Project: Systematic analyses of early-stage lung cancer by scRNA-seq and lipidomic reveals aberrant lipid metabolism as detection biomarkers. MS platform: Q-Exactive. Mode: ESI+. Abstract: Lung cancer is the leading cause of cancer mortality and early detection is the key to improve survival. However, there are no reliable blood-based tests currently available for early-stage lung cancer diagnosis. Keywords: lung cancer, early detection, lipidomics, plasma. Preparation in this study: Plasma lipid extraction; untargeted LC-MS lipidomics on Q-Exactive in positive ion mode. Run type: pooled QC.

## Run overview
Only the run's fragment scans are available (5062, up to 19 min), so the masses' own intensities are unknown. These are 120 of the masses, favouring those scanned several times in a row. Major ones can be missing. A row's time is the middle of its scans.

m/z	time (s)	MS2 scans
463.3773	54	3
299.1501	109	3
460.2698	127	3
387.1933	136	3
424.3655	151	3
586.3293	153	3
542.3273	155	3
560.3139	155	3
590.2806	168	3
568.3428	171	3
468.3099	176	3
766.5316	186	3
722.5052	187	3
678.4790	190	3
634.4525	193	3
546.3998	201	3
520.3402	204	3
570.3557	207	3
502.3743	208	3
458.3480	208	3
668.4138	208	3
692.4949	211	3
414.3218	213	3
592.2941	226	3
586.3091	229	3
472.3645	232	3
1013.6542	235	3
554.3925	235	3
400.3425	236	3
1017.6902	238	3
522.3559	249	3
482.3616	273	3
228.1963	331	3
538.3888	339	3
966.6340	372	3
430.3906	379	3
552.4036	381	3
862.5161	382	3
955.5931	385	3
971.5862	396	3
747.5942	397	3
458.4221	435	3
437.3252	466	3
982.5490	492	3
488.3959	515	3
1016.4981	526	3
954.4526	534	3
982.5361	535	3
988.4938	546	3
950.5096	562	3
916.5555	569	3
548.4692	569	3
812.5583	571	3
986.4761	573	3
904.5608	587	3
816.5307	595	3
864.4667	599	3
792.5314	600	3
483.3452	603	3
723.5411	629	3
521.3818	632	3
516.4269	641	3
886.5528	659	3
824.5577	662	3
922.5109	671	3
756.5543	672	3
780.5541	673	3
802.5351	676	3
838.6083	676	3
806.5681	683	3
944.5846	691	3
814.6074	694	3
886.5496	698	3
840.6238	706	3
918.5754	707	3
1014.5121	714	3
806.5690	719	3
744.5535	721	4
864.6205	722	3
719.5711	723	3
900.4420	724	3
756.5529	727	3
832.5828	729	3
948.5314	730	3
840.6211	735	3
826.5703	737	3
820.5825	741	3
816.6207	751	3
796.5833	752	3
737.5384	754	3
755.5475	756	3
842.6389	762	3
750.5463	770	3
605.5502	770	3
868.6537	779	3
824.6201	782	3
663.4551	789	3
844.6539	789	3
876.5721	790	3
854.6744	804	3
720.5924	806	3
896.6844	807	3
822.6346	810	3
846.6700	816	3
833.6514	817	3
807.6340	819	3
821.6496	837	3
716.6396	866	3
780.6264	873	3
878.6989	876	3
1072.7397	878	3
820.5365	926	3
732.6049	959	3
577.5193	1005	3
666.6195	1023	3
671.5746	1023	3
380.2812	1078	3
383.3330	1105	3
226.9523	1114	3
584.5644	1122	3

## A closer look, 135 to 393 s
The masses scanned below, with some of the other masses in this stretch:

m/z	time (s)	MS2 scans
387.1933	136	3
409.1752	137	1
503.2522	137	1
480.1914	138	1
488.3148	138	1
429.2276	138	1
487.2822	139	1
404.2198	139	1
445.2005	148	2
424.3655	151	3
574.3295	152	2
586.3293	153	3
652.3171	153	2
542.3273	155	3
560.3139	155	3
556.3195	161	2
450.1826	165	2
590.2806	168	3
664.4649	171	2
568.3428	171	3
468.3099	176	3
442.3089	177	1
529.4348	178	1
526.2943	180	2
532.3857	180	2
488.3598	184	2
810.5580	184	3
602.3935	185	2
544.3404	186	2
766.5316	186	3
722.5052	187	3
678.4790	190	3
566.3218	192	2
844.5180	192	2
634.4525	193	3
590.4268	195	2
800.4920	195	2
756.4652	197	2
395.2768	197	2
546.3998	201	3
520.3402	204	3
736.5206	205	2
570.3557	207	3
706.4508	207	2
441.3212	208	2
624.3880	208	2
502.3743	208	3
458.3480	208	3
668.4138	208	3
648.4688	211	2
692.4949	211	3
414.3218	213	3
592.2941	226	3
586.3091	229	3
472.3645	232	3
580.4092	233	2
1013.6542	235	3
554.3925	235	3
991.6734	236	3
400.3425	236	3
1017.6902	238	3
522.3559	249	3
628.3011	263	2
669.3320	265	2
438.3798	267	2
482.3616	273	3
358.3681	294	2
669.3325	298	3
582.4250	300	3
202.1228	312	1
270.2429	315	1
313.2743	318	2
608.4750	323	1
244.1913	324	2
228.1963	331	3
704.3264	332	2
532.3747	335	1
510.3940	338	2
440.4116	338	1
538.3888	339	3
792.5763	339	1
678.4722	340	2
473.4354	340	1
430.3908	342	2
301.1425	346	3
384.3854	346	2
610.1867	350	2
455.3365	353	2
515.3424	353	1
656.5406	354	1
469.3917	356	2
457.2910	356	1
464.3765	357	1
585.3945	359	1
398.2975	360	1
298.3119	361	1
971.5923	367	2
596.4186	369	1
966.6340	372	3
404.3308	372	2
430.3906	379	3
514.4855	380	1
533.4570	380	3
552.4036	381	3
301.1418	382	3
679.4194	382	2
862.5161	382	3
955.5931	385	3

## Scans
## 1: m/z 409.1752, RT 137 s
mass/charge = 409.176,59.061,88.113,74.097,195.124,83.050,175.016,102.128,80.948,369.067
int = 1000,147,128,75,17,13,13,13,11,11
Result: Small ions: 102.128 C6H16N+, 88.113 C5H14N+, 74.097 C4H12N+, 59.061 C2H7N2+. Candidate ion formulas, none certain: C23H25N2O5+ 0.37. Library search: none.

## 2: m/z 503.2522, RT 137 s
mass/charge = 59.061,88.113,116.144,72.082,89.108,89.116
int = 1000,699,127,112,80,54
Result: Small ions: 116.144 C7H18N+, 89.108 C4H13N2+, 88.113 C5H14N+, 72.082 C4H10N+, 59.061 C2H7N2+. No formula scored well. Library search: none.

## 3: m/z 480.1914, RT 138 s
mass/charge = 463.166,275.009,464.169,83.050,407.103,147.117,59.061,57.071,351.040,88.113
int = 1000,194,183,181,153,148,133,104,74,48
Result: Losses from the precursor: NH3 to 463.166. Ion formula probably C20H36NO8P2+. Estimated probability 0.58.
Structure candidates for C20H32O8P2 [M+NH4]+, most likely first: COP1(=O)OCC2(CO1)COP(=O)(Oc1ccc(C(C)(C)C)cc1C(C)(C)C)OC2 (in silico) (0.11); other (0.89)

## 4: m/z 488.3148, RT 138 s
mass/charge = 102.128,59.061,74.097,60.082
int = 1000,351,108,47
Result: Small ions: 102.128 C6H16N+, 74.097 C4H12N+, 59.061 C2H7N2+. No formula scored well. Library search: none.

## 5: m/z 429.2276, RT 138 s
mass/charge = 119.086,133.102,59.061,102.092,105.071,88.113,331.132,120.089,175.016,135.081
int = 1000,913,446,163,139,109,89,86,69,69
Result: Likely formula C25H32O6 ([M+H]+, ion C25H33O6+). This scan alone may not settle the call. Estimated probability 0.70.

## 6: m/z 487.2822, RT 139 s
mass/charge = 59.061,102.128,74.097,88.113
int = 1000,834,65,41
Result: Small ions: 102.128 C6H16N+, 74.097 C4H12N+, 59.061 C2H7N2+. Candidate ion formulas, none certain: C27H39N2O6+ 0.11. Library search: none.

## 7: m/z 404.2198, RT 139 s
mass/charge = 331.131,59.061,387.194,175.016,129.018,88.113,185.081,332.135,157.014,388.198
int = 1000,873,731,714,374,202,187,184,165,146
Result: Losses from the precursor: NH3 to 387.194. Small ions: 88.113 C5H14N+, 59.061 C2H7N2+. Candidate ion formulas, none certain: C21H30N3O5+ 0.46. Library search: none.

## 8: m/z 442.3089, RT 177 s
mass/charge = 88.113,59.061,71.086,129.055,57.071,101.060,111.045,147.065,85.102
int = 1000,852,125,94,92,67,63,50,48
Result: Small ions: 88.113 C5H14N+, 71.086 C5H11+, 59.061 C2H7N2+, 57.071 C4H9+. No formula scored well. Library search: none.

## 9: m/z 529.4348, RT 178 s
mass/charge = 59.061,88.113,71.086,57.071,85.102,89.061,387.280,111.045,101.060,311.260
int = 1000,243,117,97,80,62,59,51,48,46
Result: Small ions: 88.113 C5H14N+, 85.102 C6H13+, 71.086 C5H11+, 59.061 C2H7N2+, 57.071 C4H9+. Candidate ion formulas, none certain: C33H57N2O3+ 0.09. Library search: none.

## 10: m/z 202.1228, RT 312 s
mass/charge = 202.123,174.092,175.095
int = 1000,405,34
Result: The ion is C13H16NO+. Estimated probability 1.00. Likely class: Quinolines and derivatives.

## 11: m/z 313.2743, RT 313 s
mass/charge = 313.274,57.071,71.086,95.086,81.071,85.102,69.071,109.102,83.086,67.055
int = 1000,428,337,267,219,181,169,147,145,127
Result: The ion is C19H37O3+. Estimated probability 1.00.

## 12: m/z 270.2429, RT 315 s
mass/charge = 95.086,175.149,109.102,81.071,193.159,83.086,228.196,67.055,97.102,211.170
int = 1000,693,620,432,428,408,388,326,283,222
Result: Fragment formulas: 175.149 C13H19+, 109.102 C8H13+, 95.086 C7H11+. The ion is C16H32NO2+. Estimated probability 0.90.

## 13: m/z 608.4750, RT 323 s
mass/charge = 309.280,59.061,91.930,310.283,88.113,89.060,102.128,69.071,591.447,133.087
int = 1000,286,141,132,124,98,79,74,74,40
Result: Peaks explained: 591.447 C32H63O9+, 309.280 C20H37O2+, 69.071 C5H9+. Likely formula C32H62O9 ([M+NH4]+, ion C32H66NO9+). Estimated probability 0.99.
Structure candidates for C32H62O9 [M+NH4]+, most likely first: CCCCCCCCC=CCCCCCCCC(=O)OCCOCCOCCOCCOCCOCCOCCO (in silico) (0.13); other (0.87)

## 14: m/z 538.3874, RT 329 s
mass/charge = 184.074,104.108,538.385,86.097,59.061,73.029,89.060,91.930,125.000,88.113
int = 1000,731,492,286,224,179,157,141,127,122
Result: Fragments are those of a lysophosphatidylcholine. Mass fits LPC 19:0, C27H56NO7P, as [M+H]+. Branching and the place of the chain on the backbone are not determined.

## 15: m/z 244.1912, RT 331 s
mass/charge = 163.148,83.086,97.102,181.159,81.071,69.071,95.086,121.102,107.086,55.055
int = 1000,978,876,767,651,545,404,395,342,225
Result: The ion is C13H26NO3+. Estimated probability 1.00. Likely class: Fatty Acyls.

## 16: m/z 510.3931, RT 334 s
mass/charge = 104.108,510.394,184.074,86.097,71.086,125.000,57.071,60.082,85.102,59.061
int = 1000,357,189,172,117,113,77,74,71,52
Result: [M+H]+ of LPC O-18:0, C26H56NO6P; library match, given at the level the spectrum supports.

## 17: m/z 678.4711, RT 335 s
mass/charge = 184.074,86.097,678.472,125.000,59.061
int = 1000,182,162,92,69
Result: The ion is C35H69NO9P+. Estimated probability 0.98.

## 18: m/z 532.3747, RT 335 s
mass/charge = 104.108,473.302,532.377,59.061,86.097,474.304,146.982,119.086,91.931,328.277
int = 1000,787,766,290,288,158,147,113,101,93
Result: Elutes with scan 16, and together they fit one molecule, C26H56NO6P, as [M+H]+ there and [M+Na]+ here. That would make the ion C26H56NNaO6P+.

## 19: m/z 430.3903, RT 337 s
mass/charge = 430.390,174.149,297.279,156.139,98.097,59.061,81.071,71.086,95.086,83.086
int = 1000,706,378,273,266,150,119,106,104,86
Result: Assigned ions: 297.279 C19H37O2+, 174.149 C9H20NO2+, 156.139 C9H18NO+, 98.097 C6H12N+. Likely formula C25H51NO4 ([M+H]+, ion C25H52NO4+). Estimated probability 0.97.
Structure candidates for C25H51NO4 [M+H]+, most likely first: CCCCCCCCCCCCCCCC(=O)OC(C)CN(CC(C)O)CC(C)O (in silico) (0.19); other (0.81)

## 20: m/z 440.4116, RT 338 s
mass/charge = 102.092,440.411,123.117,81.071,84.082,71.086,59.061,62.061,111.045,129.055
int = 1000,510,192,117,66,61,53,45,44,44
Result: Peaks explained: 123.117 C9H15+, 102.092 C5H12NO+, 84.082 C5H10N+, 81.071 C6H9+, 71.086 C5H11+, 62.061 C2H8NO+. Level 4: C27H53NO3 | [M+H]+.

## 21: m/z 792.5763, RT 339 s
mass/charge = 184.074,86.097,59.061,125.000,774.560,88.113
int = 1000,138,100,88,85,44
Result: Assigned product ions: 184.074 C5H15NO4P+, 125.000 C2H6O4P+, 88.113 C5H14N+, 86.097 C5H12N+. [M+H]+ of PC 34:1;O2, C42H82NO10P. Estimated probability 0.93.

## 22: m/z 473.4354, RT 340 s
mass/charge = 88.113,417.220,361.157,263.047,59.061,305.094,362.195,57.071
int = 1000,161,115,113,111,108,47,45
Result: Small ions: 88.113 C5H14N+, 59.061 C2H7N2+. No formula scored well. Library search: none.

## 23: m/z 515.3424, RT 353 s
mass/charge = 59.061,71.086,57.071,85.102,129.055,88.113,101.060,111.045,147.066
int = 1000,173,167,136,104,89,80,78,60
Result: Small ions: 88.113 C5H14N+, 85.102 C6H13+, 71.086 C5H11+, 59.061 C2H7N2+, 57.071 C4H9+. No formula scored well. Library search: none.

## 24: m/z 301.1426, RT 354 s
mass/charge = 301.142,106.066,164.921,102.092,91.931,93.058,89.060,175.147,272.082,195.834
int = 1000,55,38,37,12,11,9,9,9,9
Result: Small ions: 106.066 C7H8N+, 89.060 C4H9O2+. No formula scored well. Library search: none.

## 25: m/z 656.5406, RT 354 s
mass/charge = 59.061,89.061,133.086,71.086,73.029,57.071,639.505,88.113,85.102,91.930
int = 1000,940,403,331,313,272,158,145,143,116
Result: Small ions: 89.061 C4H9O2+, 73.029 C3H5O2+, 71.086 C5H11+, 59.061 C2H7N2+, 57.071 C4H9+. No formula scored well. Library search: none.

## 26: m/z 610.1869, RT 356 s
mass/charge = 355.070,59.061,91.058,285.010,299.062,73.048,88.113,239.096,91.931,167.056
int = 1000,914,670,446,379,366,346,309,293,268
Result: Reads as siloxane background ion. Estimated probability 0.95.

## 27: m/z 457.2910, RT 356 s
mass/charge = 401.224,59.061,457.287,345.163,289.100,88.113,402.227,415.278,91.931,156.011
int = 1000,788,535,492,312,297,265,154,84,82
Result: Small ions: 88.113 C5H14N+, 59.061 C2H7N2+. No formula scored well. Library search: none.

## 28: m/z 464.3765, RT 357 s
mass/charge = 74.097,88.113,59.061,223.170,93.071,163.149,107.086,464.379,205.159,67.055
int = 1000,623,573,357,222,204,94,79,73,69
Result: Small ions: 163.149 C12H19+, 93.071 C7H9+, 88.113 C5H14N+, 74.097 C4H12N+, 59.061 C2H7N2+. No formula scored well. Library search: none.

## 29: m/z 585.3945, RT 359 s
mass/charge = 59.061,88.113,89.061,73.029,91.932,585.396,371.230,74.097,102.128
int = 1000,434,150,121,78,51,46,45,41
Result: Small ions: 89.061 C4H9O2+, 88.113 C5H14N+, 73.029 C3H5O2+, 59.061 C2H7N2+. No formula scored well. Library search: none.

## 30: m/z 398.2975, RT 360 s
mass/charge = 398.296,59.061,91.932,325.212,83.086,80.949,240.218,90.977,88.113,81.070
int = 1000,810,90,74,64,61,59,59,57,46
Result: Small ions: 88.113 C5H14N+, 83.086 C6H11+, 81.070 C6H9+, 59.061 C2H7N2+. No formula scored well. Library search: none.

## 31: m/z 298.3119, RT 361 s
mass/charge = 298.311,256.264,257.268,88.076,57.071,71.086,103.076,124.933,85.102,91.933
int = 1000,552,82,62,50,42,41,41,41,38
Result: Fragments: 256.264 C16H34NO+, 88.076 C4H10NO+, 85.102 C6H13+, 71.086 C5H11+, 57.071 C4H9+. Likely formula C19H39NO ([M+H]+, ion C19H40NO+). Estimated probability 0.97.
Structure candidates for C19H39NO [M+H]+, most likely first: Palmitoylisopropylamide, CCCCCCCCCCCCCCCC(=O)NC(C)C (0.07); Hexadecanoic acid propylamide, CCCCCCCCCCCCCCCC(=O)NCCC (0.06); other (0.87)

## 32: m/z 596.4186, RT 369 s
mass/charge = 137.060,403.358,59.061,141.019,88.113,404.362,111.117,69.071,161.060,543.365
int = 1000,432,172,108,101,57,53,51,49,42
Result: Fragments: 403.358 C27H47O2+, 137.060 C8H9O2+. Likely formula C33H54O8 ([M+NH4]+, ion C33H58NO8+). Estimated probability 0.97.

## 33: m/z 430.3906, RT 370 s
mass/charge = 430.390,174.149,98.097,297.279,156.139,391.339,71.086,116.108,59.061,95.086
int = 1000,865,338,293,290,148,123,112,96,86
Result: Likely formula C25H51NO4 ([M+H]+, ion C25H52NO4+). Estimated probability 0.96.
Structure candidates for C25H51NO4 [M+H]+, most likely first: CCCCCCCCCCCCCCCC(=O)OC(C)CN(CC(C)O)CC(C)O (in silico) (0.19); other (0.81)

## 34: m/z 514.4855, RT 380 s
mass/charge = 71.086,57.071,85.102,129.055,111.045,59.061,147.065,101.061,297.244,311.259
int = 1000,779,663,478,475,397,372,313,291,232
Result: Assigned ions: 129.055 C6H9O3+, 85.102 C6H13+, 71.086 C5H11+, 57.071 C4H9+. Likely formula C31H60O4 ([M+NH4]+, ion C31H64NO4+). Estimated probability 0.99. Likely class: Fatty Acyls.
Structure candidates for C31H60O4 [M+NH4]+, most likely first: 1-O-dodecyl 6-O-tridecyl hexanedioate, CCCCCCCCCCCCCOC(=O)CCCCC(=O)OCCCCCCCCCCCC (0.11); CC(C)CCCCCCCCCCOC(=O)CCCCC(=O)OCCCCCCCCCC(C)C (in silico) (0.04); other (0.85)

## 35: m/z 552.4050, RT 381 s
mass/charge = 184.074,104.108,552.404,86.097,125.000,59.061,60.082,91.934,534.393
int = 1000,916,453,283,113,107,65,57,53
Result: LPC 20:0, C28H58NO7P, [M+H]+; lysophosphatidylcholine by its class-specific fragments. The spectrum gives chain length, not branching or attachment site.

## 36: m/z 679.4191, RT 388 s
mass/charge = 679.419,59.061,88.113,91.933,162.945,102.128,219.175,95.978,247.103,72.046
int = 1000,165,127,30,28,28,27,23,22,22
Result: Small ions: 102.128 C6H16N+, 88.113 C5H14N+, 72.046 C3H6NO+, 59.061 C2H7N2+. No formula scored well. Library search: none.

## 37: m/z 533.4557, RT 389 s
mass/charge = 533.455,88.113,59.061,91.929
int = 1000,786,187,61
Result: The ion is C32H62NaO4+. Another ion of the same compound would help confirm this.

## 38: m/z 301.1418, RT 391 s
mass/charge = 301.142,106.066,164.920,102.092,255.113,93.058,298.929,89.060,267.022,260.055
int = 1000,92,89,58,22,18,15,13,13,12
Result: Small ions: 106.066 C7H8N+, 89.060 C4H9O2+. No formula scored well. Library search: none.

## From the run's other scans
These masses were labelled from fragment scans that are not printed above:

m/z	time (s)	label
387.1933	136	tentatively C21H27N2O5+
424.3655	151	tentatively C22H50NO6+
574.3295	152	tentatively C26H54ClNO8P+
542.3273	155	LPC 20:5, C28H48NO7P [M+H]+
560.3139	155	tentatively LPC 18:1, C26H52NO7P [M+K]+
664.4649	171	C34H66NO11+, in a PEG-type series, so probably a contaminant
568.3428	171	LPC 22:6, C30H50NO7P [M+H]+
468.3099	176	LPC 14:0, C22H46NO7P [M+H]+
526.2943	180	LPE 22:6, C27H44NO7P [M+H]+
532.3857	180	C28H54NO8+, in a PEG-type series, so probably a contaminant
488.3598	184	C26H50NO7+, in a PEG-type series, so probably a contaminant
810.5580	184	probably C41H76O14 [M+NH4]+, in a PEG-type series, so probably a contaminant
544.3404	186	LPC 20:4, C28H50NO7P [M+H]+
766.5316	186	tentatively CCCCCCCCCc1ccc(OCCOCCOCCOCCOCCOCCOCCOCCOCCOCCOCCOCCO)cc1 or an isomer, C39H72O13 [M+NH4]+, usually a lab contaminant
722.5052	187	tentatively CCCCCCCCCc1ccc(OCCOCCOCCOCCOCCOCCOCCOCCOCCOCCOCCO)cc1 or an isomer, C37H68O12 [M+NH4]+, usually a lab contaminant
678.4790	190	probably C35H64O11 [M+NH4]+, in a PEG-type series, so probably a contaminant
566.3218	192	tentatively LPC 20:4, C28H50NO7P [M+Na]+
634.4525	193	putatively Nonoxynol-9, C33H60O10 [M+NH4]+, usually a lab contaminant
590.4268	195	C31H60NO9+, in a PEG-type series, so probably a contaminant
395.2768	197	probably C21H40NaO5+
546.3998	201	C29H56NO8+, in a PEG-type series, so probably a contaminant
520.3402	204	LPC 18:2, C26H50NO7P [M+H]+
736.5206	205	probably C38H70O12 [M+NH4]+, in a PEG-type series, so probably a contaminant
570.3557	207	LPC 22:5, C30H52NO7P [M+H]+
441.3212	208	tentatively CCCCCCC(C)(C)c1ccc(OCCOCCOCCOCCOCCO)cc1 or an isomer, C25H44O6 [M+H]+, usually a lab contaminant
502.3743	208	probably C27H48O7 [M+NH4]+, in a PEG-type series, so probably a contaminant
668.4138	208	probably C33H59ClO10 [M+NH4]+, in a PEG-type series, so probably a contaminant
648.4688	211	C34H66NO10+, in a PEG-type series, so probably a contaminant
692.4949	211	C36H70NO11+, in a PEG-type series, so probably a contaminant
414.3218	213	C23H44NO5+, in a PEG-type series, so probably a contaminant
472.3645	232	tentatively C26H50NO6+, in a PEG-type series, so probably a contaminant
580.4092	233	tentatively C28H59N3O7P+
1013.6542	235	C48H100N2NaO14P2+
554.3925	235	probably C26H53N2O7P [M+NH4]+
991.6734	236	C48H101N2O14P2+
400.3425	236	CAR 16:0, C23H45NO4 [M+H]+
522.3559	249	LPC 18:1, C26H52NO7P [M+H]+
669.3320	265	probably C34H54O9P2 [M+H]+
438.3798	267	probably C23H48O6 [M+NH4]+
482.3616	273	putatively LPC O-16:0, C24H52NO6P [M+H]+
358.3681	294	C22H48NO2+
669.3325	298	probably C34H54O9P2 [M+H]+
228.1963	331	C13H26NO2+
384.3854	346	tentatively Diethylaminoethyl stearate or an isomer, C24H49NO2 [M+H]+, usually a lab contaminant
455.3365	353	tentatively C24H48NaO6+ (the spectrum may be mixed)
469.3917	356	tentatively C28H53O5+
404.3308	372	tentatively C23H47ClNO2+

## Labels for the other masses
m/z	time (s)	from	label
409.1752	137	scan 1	unassigned
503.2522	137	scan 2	unassigned
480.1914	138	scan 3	tentatively C20H36NO8P2+
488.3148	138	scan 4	unassigned
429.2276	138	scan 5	probably C25H32O6 [M+H]+
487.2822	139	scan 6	unassigned
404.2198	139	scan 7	unassigned
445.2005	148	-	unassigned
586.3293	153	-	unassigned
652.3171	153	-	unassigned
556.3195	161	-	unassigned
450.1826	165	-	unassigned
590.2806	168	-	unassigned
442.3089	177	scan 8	unassigned
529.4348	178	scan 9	unassigned
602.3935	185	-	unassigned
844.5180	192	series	probably a PEG-type polymer or detergent, in a series with steps of C2H4O
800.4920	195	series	probably a PEG-type polymer or detergent, in a series with steps of C2H4O
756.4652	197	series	probably a PEG-type polymer or detergent, in a series with steps of C2H4O
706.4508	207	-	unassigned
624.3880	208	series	probably a PEG-type polymer or detergent, in a series with steps of C2H4O
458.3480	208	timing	probably [M+NH4]+ of the molecule that gives 441.3212 (tentatively CCCCCCC(C)(C)c1ccc(OCCOCCOCCOCCOCCO)cc1 or an isomer), usually a lab contaminant
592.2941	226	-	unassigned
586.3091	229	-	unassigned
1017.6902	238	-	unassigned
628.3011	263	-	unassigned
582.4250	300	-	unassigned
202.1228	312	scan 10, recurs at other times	C13H16NO+ (perhaps background, or a peak's tail)
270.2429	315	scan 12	C16H32NO2+
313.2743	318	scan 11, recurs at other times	C19H37O3+ (perhaps background, or a peak's tail)
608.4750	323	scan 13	probably C32H62O9 [M+NH4]+
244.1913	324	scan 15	C13H26NO3+
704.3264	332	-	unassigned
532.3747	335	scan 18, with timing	probably [M+Na]+ of the molecule that gives 510.3940 (putatively LPC O-18:0)
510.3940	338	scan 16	putatively LPC O-18:0, C26H56NO6P [M+H]+
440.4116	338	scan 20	probably C27H53NO3 [M+H]+
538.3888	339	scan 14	LPC 19:0, C27H56NO7P [M+H]+
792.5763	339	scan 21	PC 34:1;O2, C42H82NO10P [M+H]+
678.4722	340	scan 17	C35H69NO9P+
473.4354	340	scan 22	unassigned
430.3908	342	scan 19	probably C25H51NO4 [M+H]+
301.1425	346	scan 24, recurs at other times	unassigned (perhaps background, or a peak's tail)
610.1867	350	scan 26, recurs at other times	probably a siloxane background ion (perhaps background, or a peak's tail)
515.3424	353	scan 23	unassigned
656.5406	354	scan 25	unassigned
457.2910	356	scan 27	unassigned
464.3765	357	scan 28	unassigned
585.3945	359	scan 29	unassigned
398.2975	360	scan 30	unassigned
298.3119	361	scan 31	probably C19H39NO [M+H]+
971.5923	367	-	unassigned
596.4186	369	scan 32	probably C33H54O8 [M+NH4]+
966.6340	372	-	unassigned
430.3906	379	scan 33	probably C25H51NO4 [M+H]+
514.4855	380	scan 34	probably C31H60O4 [M+NH4]+
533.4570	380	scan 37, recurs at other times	probably C32H62NaO4+ (perhaps background, or a peak's tail)
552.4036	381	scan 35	LPC 20:0, C28H58NO7P [M+H]+
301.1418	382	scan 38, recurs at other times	unassigned (perhaps background, or a peak's tail)
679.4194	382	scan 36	unassigned
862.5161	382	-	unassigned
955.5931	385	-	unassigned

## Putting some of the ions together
- At 208 s, 2 masses probably come from one molecule, tentatively CCCCCCC(C)(C)c1ccc(OCCOCCOCCOCCOCCO)cc1 or an isomer (C25H44O6), usually a lab contaminant: 441.3212 [M+H]+ and 458.3480 [M+NH4]+.
- At 338 s, 2 masses probably come from one molecule, putatively LPC O-18:0 (C26H56NO6P): 510.3940 [M+H]+ and 532.3747 [M+Na]+.